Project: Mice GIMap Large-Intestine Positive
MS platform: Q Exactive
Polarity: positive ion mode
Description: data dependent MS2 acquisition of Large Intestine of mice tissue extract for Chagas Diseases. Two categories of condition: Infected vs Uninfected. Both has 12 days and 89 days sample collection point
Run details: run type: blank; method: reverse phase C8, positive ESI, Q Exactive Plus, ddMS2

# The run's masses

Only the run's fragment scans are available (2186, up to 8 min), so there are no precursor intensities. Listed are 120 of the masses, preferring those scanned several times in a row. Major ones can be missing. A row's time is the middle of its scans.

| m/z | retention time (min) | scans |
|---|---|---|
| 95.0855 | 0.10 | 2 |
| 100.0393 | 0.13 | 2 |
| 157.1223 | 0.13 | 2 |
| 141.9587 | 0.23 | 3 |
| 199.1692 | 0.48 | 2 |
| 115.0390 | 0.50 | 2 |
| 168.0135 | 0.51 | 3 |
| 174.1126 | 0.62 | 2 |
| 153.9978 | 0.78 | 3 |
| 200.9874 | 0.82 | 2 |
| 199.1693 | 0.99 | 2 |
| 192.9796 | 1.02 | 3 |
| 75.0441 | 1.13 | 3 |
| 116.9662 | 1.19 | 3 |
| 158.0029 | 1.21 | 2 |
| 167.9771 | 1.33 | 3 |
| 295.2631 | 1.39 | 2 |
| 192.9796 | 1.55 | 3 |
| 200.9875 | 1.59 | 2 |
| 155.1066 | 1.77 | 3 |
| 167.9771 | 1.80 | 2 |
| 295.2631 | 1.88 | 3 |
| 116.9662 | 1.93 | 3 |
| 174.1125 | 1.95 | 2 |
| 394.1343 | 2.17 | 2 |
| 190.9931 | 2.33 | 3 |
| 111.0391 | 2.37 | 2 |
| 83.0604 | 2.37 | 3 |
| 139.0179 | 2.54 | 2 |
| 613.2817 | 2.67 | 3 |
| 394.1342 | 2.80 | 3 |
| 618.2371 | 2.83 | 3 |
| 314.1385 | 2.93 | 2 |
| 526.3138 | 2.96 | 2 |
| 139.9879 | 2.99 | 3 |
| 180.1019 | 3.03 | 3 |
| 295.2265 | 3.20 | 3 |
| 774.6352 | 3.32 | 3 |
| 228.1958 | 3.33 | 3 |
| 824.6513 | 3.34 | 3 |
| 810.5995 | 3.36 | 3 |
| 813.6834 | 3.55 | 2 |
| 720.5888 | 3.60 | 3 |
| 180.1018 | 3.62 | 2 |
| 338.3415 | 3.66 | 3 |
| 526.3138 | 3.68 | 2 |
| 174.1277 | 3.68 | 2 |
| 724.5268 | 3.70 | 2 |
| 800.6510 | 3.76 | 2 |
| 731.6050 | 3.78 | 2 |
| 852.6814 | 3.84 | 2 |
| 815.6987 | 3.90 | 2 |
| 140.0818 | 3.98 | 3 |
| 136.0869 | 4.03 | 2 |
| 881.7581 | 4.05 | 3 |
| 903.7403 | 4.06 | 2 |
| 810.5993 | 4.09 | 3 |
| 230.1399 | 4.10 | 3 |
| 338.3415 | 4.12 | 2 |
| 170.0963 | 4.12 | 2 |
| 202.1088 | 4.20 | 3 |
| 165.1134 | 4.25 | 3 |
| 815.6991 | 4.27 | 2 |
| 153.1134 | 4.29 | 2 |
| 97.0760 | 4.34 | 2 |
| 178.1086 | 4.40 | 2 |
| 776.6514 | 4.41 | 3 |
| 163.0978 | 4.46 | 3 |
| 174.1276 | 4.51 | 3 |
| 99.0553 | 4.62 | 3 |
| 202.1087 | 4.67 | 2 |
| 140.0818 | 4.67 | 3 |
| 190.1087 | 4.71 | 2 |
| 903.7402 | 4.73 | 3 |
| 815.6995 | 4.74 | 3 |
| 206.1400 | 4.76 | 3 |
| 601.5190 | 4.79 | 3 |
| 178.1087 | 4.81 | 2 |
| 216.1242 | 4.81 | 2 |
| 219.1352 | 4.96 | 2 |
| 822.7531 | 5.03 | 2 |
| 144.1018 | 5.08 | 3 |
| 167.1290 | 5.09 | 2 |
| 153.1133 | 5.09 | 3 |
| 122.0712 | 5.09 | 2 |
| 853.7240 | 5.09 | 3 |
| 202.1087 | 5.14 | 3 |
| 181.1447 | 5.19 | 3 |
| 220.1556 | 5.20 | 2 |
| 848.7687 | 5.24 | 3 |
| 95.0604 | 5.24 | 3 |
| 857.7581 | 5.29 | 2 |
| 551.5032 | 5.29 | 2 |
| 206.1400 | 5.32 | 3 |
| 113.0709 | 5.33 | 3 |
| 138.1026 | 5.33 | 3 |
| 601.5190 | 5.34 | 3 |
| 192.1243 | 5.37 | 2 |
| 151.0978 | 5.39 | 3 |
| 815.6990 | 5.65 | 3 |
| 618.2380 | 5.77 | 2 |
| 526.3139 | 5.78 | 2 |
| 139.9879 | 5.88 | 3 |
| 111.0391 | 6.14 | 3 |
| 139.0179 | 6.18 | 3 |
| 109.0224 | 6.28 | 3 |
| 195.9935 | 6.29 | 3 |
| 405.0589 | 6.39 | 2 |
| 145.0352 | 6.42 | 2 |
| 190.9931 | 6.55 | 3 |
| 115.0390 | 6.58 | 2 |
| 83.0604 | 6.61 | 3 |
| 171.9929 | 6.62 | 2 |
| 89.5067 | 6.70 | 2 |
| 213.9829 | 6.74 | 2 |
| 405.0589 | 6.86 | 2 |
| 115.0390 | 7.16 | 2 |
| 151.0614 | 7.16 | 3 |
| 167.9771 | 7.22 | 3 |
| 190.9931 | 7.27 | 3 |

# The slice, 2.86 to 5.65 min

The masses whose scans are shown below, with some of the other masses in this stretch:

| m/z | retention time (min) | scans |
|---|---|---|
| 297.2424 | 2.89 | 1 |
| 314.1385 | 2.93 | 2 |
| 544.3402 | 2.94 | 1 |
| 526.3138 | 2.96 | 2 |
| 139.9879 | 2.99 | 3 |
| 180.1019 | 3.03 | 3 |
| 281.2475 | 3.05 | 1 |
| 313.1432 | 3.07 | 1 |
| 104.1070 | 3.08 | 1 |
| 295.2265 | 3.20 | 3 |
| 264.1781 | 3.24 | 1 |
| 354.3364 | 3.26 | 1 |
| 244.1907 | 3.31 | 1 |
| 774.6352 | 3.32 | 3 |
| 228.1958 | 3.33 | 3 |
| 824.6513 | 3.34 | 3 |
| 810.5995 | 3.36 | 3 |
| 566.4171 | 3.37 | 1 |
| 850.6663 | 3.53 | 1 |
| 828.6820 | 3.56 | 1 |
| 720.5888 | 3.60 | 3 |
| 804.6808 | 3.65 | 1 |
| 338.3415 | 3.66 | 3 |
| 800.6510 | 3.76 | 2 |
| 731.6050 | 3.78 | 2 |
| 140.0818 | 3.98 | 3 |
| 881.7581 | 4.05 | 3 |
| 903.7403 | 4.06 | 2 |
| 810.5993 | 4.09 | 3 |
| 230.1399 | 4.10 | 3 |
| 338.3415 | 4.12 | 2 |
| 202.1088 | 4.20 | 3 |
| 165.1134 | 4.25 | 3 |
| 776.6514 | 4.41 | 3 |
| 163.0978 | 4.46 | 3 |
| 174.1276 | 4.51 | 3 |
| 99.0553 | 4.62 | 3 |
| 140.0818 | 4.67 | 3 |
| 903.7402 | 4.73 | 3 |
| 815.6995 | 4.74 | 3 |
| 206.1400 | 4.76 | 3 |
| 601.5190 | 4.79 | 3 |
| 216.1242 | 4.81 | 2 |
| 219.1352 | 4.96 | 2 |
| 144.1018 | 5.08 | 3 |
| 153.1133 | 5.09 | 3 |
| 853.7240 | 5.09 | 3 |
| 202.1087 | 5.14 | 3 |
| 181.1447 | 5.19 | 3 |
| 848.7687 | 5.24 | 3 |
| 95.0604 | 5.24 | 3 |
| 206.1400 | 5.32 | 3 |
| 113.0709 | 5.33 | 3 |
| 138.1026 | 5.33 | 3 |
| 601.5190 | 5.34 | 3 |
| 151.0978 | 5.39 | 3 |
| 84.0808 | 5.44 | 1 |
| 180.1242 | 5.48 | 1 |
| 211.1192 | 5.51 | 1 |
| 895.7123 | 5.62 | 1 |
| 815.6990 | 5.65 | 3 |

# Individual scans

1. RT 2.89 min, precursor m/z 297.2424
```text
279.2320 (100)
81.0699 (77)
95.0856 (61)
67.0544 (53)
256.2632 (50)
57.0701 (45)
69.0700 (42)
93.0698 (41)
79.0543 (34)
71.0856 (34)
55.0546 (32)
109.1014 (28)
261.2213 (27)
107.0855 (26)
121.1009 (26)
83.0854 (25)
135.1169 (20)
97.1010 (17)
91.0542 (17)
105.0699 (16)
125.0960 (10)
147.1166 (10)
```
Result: Composition C18H33O3+; not identified further. (p = 1.00).
Assigned peaks:
- 55.0546: C4H7+
- 57.0701: C4H9+
- 67.0544: C5H7+
- 69.0700: C5H9+
- 71.0856: C5H11+
- 79.0543: C6H7+
- 81.0699: C6H9+
- 83.0854: C6H11+
- 91.0542: C7H7+
- 93.0698: C7H9+
- 95.0856: C7H11+
- 97.1010: C7H13+
- 105.0699: C8H9+
- 107.0855: C8H11+
- 109.1014: C8H13+
- 121.1009: C9H13+
- 125.0960: C8H13O+
- 135.1169: C10H15+
- 147.1166: C11H15+
- 261.2213: C18H29O+ loss of 2 H2O
- 279.2320: C18H31O2+ loss of H2O

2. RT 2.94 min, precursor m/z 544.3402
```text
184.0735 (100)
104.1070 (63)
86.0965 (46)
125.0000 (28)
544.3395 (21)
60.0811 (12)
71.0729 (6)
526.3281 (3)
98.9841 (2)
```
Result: Fragments are those of a lysophosphatidylcholine. Mass fits LPC 20:4, C28H50NO7P, as [M+H]+. Double-bond position and branching are not determined.
Assigned peaks:
- 60.0811: C3H10N+
- 86.0965: C5H12N+
- 104.1070: C5H14NO+
- 125.0000: C2H6O4P+
- 184.0735: C5H15NO4P+
- 544.3395: C28H51NO7P+ precursor

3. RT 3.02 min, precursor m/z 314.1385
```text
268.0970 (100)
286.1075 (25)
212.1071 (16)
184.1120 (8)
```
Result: [M+H]+ of C18H19NO4: Coumarin 314, CCOC(=O)c1cc2cc3c4c(c2oc1=O)CCCN4CCC3. (p = 0.90). Likely class: Coumarins and derivatives.
Ranked candidates for C18H19NO4 [M+H]+:
- Coumarin 314, CCOC(=O)c1cc2cc3c4c(c2oc1=O)CCCN4CCC3: 90%
- not listed: 10%
Assigned peaks:
- 184.1120: C13H14N+
- 212.1071: C14H14NO+
- 268.0970: C16H14NO3+ loss of C2H6O
- 286.1075: C16H16NO4+ loss of C2H4

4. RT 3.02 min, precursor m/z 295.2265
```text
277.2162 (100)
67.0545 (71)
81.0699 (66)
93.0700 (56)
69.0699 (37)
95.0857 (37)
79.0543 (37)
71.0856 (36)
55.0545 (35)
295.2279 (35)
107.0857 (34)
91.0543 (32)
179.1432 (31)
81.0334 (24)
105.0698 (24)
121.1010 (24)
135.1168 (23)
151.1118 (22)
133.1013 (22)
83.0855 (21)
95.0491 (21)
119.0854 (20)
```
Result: Composition C18H31O3+; not identified further. (p = 1.00).
Assigned peaks:
- 55.0545: C4H7+
- 67.0545: C5H7+
- 69.0699: C5H9+
- 71.0856: C5H11+
- 79.0543: C6H7+
- 81.0334: C5H5O+
- 81.0699: C6H9+
- 83.0855: C6H11+
- 91.0543: C7H7+
- 93.0700: C7H9+
- 95.0491: C6H7O+
- 95.0857: C7H11+
- 105.0698: C8H9+
- 107.0857: C8H11+
- 119.0854: C9H11+
- 121.1010: C9H13+
- 133.1013: C10H13+
- 135.1168: C10H15+
- 151.1118: C10H15O+
- 179.1432: C12H19O+
- 277.2162: C18H29O2+ loss of H2O
- 295.2279: C18H31O3+ precursor

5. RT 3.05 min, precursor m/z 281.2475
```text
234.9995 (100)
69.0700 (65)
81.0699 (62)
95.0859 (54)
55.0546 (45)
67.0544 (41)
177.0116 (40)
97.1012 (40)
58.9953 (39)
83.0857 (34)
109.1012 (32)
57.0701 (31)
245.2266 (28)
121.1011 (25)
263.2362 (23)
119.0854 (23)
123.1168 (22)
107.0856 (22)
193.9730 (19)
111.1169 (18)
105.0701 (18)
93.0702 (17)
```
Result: Composition C18H33O2+; not identified further. (p = 1.00). Likely class: Fatty Acyls.
Assigned peaks:
- 55.0546: C4H7+
- 57.0701: C4H9+
- 67.0544: C5H7+
- 69.0700: C5H9+
- 81.0699: C6H9+
- 83.0857: C6H11+
- 93.0702: C7H9+
- 95.0859: C7H11+
- 97.1012: C7H13+
- 105.0701: C8H9+
- 107.0856: C8H11+
- 109.1012: C8H13+
- 111.1169: C8H15+
- 119.0854: C9H11+
- 121.1011: C9H13+
- 123.1168: C9H15+
- 245.2266: C18H29+ loss of 2 H2O
- 263.2362: C18H31O+ loss of H2O

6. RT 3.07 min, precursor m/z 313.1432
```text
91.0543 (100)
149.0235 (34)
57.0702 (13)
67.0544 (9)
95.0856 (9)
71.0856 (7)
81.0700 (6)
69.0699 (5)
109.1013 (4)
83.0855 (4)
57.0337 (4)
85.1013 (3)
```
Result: Composition C19H21O4+; not identified further. (p = 1.00). Likely class: Benzene and substituted derivatives.
Assigned peaks:
- 57.0702: C4H9+
- 67.0544: C5H7+
- 69.0699: C5H9+
- 71.0856: C5H11+
- 81.0700: C6H9+
- 91.0543: C7H7+
- 95.0856: C7H11+
- 149.0235: C8H5O3+

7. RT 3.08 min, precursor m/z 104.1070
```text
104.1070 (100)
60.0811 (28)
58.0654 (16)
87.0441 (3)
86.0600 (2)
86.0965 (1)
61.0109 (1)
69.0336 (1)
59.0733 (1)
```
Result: [M]+ of C5H14NO; a weak lead is Choline, C[N+](C)(C)CCO or something close to it. (p = 0.67). Likely class: Organonitrogen compounds.
Ranked candidates for C5H14NO [M]+:
- Choline, C[N+](C)(C)CCO: 47%
- not listed: 53%
Assigned peaks:
- 58.0654: C3H8N+ loss of C2H6O
- 60.0811: C3H10N+ loss of C2H4O
- 104.1070: C5H14NO+ precursor

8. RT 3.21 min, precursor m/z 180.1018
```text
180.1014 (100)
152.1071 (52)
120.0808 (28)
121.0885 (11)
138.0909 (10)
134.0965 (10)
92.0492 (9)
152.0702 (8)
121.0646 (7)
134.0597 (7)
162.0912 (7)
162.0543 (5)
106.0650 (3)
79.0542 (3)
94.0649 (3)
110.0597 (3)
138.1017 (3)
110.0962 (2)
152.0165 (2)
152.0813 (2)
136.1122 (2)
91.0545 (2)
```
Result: Composition C10H14NO2+; not identified further. May be an in-source fragment. (p = 1.00).
Assigned peaks:
- 79.0542: C6H7+
- 92.0492: C6H6N+ loss of C4H8O2
- 94.0649: C6H8N+ loss of C4H6O2
- 106.0650: C7H8N+ loss of C3H6O2
- 110.0597: C6H8NO+ loss of C4H6O
- 110.0962: C7H12N+ loss of C3H2O2
- 120.0808: C8H10N+ loss of C2H4O2
- 121.0646: C8H9O+ loss of C2H5NO
- 121.0885: C8H11N+•
- 134.0597: C8H8NO+ loss of C2H6O
- 134.0965: C9H12N+ loss of CH2O2
- 138.0909: C8H12NO+ loss of C2H2O
- 152.0702: C8H10NO2+ loss of C2H4
- 152.1071: C9H14NO+ loss of CO
- 162.0912: C10H12NO+ loss of H2O
- 180.1014: C10H14NO2+ precursor

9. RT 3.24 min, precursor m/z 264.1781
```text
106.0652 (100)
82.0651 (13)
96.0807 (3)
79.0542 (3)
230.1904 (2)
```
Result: Best ion formula, uncertain: C16H26NS+. (p = 0.73).
Assigned peaks:
- 82.0651: C5H8N+
- 106.0652: C7H8N+

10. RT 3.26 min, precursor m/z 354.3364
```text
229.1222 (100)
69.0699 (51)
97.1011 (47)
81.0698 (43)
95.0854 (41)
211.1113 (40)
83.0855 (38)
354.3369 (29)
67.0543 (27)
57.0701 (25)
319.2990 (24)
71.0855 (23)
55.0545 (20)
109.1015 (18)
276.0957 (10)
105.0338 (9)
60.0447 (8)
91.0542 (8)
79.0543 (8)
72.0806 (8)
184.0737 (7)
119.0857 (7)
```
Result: Best ion formula, uncertain: C22H44NO2+. (p = 0.52).
Assigned peaks:
- 55.0545: C4H7+
- 57.0701: C4H9+
- 60.0447: C2H6NO+
- 67.0543: C5H7+
- 69.0699: C5H9+
- 71.0855: C5H11+
- 72.0806: C4H10N+
- 79.0543: C6H7+
- 81.0698: C6H9+
- 83.0855: C6H11+
- 91.0542: C7H7+
- 95.0854: C7H11+
- 97.1011: C7H13+
- 109.1015: C8H13+
- 119.0857: C9H11+
- 319.2990: C22H39O+ loss of H2O + NH3
- 354.3369: C22H44NO2+ precursor

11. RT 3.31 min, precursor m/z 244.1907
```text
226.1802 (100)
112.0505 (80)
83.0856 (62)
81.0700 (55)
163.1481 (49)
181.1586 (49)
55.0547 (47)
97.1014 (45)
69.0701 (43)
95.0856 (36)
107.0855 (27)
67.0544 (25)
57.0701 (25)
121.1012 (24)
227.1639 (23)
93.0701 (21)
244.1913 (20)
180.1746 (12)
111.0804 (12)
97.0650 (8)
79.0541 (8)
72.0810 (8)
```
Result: Likely formula C13H25NO3 ([M+H]+, ion C13H26NO3+). (p = 0.91). Likely class: Fatty Acyls.
Ranked candidates for C13H25NO3 [M+H]+:
- 13-amino-13-oxotridecanoic acid, NC(=O)CCCCCCCCCCCC(=O)O (in silico): 10%
- not listed: 90%
Assigned peaks:
- 55.0547: C4H7+
- 57.0701: C4H9+
- 67.0544: C5H7+
- 69.0701: C5H9+
- 72.0810: C4H10N+
- 79.0541: C6H7+
- 81.0700: C6H9+
- 83.0856: C6H11+
- 93.0701: C7H9+
- 95.0856: C7H11+
- 97.0650: C6H9O+
- 97.1014: C7H13+
- 107.0855: C8H11+
- 111.0804: C7H11O+
- 121.1012: C9H13+
- 163.1481: C12H19+
- 180.1746: C12H22N+ loss of CH2O2 + H2O
- 181.1586: C12H21O+ loss of CH5NO2
- 226.1802: C13H24NO2+ loss of H2O
- 227.1639: C13H23O3+ loss of NH3
- 244.1913: C13H26NO3+ precursor

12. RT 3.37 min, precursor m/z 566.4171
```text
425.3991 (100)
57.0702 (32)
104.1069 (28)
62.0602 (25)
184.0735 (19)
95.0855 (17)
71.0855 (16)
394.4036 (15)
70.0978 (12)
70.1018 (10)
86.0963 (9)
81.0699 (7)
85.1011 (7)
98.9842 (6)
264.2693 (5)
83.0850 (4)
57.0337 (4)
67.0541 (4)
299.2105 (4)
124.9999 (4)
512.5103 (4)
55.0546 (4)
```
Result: Composition C29H61NO7P+; not identified further. (p = 0.99). Likely class: Glycerophospholipids.
Assigned peaks:
- 57.0337: C3H5O+
- 57.0702: C4H9+
- 62.0602: C2H8NO+
- 67.0541: C5H7+
- 71.0855: C5H11+
- 81.0699: C6H9+
- 83.0850: C6H11+
- 85.1011: C6H13+
- 86.0963: C5H12N+
- 95.0855: C7H11+
- 98.9842: H4O4P+
- 104.1069: C5H14NO+
- 184.0735: C5H15NO4P+
- 264.2693: C18H34N+
- 394.4036: C26H52NO+
- 425.3991: C27H53O3+

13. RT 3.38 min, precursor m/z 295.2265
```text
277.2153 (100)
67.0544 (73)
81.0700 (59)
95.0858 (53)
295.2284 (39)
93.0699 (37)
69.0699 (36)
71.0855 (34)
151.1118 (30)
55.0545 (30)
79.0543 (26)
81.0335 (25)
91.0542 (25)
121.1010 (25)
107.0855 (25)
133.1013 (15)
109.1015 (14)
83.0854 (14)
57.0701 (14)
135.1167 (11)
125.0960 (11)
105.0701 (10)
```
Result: Composition C18H31O3+; not identified further. (p = 1.00).
Assigned peaks:
- 55.0545: C4H7+
- 57.0701: C4H9+
- 67.0544: C5H7+
- 69.0699: C5H9+
- 71.0855: C5H11+
- 79.0543: C6H7+
- 81.0335: C5H5O+
- 81.0700: C6H9+
- 83.0854: C6H11+
- 91.0542: C7H7+
- 93.0699: C7H9+
- 95.0858: C7H11+
- 105.0701: C8H9+
- 107.0855: C8H11+
- 109.1015: C8H13+
- 121.1010: C9H13+
- 125.0960: C8H13O+
- 133.1013: C10H13+
- 135.1167: C10H15+
- 151.1118: C10H15O+
- 295.2284: C18H31O3+ precursor

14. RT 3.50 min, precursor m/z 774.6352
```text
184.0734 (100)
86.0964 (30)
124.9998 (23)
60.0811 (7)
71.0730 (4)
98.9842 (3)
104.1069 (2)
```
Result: ether phosphatidylcholine; PC O-36:1; C44H88NO7P; [M+H]+.
Assigned peaks:
- 60.0811: C3H10N+
- 86.0964: C5H12N+
- 124.9998: C2H6O4P+
- 184.0734: C5H15NO4P+

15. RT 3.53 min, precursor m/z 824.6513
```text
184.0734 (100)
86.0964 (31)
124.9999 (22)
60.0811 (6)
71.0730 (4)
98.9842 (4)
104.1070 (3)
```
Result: [M+H]+ of PC O-40:4, C48H90NO7P (rule-based lipid annotation).
Assigned peaks:
- 60.0811: C3H10N+
- 86.0964: C5H12N+
- 124.9999: C2H6O4P+
- 184.0734: C5H15NO4P+

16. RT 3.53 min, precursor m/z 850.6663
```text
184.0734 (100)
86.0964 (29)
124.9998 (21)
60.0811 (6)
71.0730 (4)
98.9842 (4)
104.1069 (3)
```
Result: ether phosphatidylcholine; PC O-42:5; C50H92NO7P; [M+H]+.
Assigned peaks:
- 60.0811: C3H10N+
- 86.0964: C5H12N+
- 124.9998: C2H6O4P+
- 184.0734: C5H15NO4P+

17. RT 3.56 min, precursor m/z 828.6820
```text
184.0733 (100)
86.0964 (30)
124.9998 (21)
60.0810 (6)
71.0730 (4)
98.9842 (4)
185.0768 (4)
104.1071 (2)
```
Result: Level 3: PC O-40:2 | C48H94NO7P | [M+H]+.
Assigned peaks:
- 60.0810: C3H10N+
- 86.0964: C5H12N+
- 124.9998: C2H6O4P+
- 184.0733: C5H15NO4P+

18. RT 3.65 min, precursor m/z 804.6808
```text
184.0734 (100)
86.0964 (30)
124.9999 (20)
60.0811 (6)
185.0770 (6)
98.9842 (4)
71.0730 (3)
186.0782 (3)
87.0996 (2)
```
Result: Level 3: PC O-38:0 | C46H94NO7P | [M+H]+.
Assigned peaks:
- 60.0811: C3H10N+
- 86.0964: C5H12N+
- 98.9842: H4O4P+
- 124.9999: C2H6O4P+
- 184.0734: C5H15NO4P+

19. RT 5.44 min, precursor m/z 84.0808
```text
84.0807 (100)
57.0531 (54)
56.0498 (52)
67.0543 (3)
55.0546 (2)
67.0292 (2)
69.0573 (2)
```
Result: Likely formula C5H9N ([M+H]+, ion C5H10N+).

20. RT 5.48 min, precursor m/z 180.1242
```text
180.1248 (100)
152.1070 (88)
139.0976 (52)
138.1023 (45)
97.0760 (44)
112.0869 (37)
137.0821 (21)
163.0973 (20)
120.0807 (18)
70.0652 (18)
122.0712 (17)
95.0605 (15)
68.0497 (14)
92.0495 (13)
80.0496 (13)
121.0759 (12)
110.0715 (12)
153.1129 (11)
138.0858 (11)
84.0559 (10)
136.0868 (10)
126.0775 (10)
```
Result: Composition C8H14N5+; not identified further. (p = 0.98).
Ranked candidates for C8H13N5 [M+H]+:
- Cc1nc(N)nc(NC2(C)CC2)n1: 16%
- not listed: 84%
Assigned peaks:
- 68.0497: C4H6N+
- 70.0652: C4H8N+
- 80.0496: C5H6N+
- 84.0559: C3H6N3+ loss of C5H8N2
- 92.0495: C6H6N+ loss of C2H8N4
- 95.0605: C5H7N2+ loss of C3H7N3
- 97.0760: C5H9N2+ loss of C3H5N3
- 110.0715: C5H8N3+ loss of C3H6N2
- 112.0869: C5H10N3+ loss of C3H4N2
- 121.0759: C7H9N2+ loss of CH5N3
- 122.0712: C6H8N3+ loss of C2H6N2
- 136.0868: C7H10N3+ loss of CH4N2
- 137.0821: C6H9N4+ loss of C2H5N
- 138.1023: C7H12N3+ loss of CH2N2
- 139.0976: C6H11N4+ loss of C2H3N
- 163.0973: C8H11N4+ loss of NH3
- 180.1248: C8H14N5+ precursor

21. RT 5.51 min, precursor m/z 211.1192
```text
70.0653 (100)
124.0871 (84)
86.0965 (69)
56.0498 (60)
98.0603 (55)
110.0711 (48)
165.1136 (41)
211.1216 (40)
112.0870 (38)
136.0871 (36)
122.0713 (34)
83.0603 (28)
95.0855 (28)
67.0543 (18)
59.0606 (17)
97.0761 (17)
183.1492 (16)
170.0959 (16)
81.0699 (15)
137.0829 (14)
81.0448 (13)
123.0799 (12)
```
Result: Best ion formula, uncertain: C9H15N4O2+. (p = 0.51).
Assigned peaks:
- 56.0498: C3H6N+
- 59.0606: C2H7N2+
- 67.0543: C5H7+
- 70.0653: C4H8N+
- 81.0448: C4H5N2+
- 81.0699: C6H9+
- 83.0603: C4H7N2+
- 86.0965: C5H12N+
- 95.0855: C7H11+
- 97.0761: C5H9N2+
- 98.0603: C5H8NO+
- 110.0711: C5H8N3+
- 112.0870: C5H10N3+ loss of C4H5NO2
- 122.0713: C6H8N3+ loss of C3H7NO2
- 124.0871: C6H10N3+ loss of C3H5NO2
- 136.0871: C7H10N3+ loss of C2H5NO2
- 137.0829: C6H9N4+ loss of C3H6O2
- 165.1136: C8H13N4+ loss of CH2O2

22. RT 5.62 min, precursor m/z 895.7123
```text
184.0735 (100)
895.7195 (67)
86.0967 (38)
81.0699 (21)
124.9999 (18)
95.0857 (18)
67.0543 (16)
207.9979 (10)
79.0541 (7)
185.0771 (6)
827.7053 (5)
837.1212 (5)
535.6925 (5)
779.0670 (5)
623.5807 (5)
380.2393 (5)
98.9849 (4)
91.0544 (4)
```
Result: Low-mass fragments fit 95.0857 C7H11+, 86.0967 C5H12N+, 81.0699 C6H9+, 79.0541 C6H7+, 67.0543 C5H7+.

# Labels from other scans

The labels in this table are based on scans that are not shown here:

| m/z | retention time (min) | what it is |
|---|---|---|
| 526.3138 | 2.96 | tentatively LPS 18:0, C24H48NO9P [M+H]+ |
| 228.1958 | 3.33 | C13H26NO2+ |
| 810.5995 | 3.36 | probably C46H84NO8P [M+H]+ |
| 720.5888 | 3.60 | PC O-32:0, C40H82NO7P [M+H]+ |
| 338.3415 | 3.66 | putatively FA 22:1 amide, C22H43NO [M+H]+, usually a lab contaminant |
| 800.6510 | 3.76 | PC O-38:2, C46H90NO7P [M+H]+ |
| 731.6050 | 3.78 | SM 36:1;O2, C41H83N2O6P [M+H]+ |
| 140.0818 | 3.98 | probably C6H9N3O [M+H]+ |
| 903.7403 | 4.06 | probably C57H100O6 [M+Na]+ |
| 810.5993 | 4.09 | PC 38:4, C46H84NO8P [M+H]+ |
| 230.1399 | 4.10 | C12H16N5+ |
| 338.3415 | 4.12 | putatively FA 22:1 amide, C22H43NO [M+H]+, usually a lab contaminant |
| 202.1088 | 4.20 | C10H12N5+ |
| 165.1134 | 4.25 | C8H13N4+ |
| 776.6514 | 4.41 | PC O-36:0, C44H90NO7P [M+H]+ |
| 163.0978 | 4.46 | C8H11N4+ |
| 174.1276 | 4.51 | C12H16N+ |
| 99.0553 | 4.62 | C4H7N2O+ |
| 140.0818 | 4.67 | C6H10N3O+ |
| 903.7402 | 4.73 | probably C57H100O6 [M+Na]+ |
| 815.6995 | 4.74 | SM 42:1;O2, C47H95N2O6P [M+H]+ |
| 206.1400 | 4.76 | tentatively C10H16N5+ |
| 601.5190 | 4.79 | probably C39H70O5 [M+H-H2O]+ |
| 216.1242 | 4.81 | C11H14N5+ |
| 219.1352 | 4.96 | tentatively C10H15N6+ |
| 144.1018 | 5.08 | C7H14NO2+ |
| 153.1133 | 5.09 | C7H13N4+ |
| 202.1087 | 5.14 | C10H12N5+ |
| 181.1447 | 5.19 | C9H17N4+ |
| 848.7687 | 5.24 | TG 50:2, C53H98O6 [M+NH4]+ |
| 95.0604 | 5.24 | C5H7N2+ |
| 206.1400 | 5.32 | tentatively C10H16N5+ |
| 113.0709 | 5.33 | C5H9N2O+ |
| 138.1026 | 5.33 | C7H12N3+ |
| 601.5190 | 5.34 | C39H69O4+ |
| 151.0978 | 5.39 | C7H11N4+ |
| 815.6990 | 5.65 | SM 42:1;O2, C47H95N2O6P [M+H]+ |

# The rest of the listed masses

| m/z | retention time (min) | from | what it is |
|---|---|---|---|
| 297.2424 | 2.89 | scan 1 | C18H33O3+ |
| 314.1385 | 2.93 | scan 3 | Coumarin 314, C18H19NO4 [M+H]+, usually a lab contaminant |
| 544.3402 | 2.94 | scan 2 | LPC 20:4, C28H50NO7P [M+H]+ |
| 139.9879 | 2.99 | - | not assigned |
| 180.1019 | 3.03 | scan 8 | C10H14NO2+ |
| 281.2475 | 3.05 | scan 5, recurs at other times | C18H33O2+ (perhaps background, or a peak's tail) |
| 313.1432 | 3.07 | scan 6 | C19H21O4+ |
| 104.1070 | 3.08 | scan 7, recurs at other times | tentatively Choline or an isomer, C5H14NO [M]+ (perhaps background, or a peak's tail) |
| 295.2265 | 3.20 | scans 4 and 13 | C18H31O3+ |
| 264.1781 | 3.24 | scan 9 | tentatively C16H26NS+ |
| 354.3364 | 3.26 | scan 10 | tentatively C22H44NO2+ |
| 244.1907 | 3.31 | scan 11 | probably C13H25NO3 [M+H]+ |
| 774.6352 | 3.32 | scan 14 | PC O-36:1, C44H88NO7P [M+H]+ |
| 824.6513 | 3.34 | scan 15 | PC O-40:4, C48H90NO7P [M+H]+ |
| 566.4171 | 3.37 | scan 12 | C29H61NO7P+ |
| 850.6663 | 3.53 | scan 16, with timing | PC O-42:5, C50H92NO7P [M+H]+, though it may just be [M+Na]+ of the molecule that gives 828.6820 (PC O-40:2) |
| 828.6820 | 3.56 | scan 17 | PC O-40:2, C48H94NO7P [M+H]+ |
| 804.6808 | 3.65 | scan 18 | PC O-38:0, C46H94NO7P [M+H]+ |
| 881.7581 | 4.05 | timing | probably [M+H]+ of the molecule that gives 903.7403 (C57H100O6) |
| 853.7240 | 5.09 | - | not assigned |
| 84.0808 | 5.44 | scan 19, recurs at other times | probably C5H9N [M+H]+ (perhaps background, or a peak's tail) |
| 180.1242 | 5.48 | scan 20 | C8H14N5+ |
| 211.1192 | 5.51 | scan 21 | tentatively C9H15N4O2+ |
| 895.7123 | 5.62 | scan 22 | not assigned |

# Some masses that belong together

- At 4.06 min, 2 masses probably come from one molecule, C57H100O6: 903.7403 [M+Na]+ and 881.7581 [M+H]+.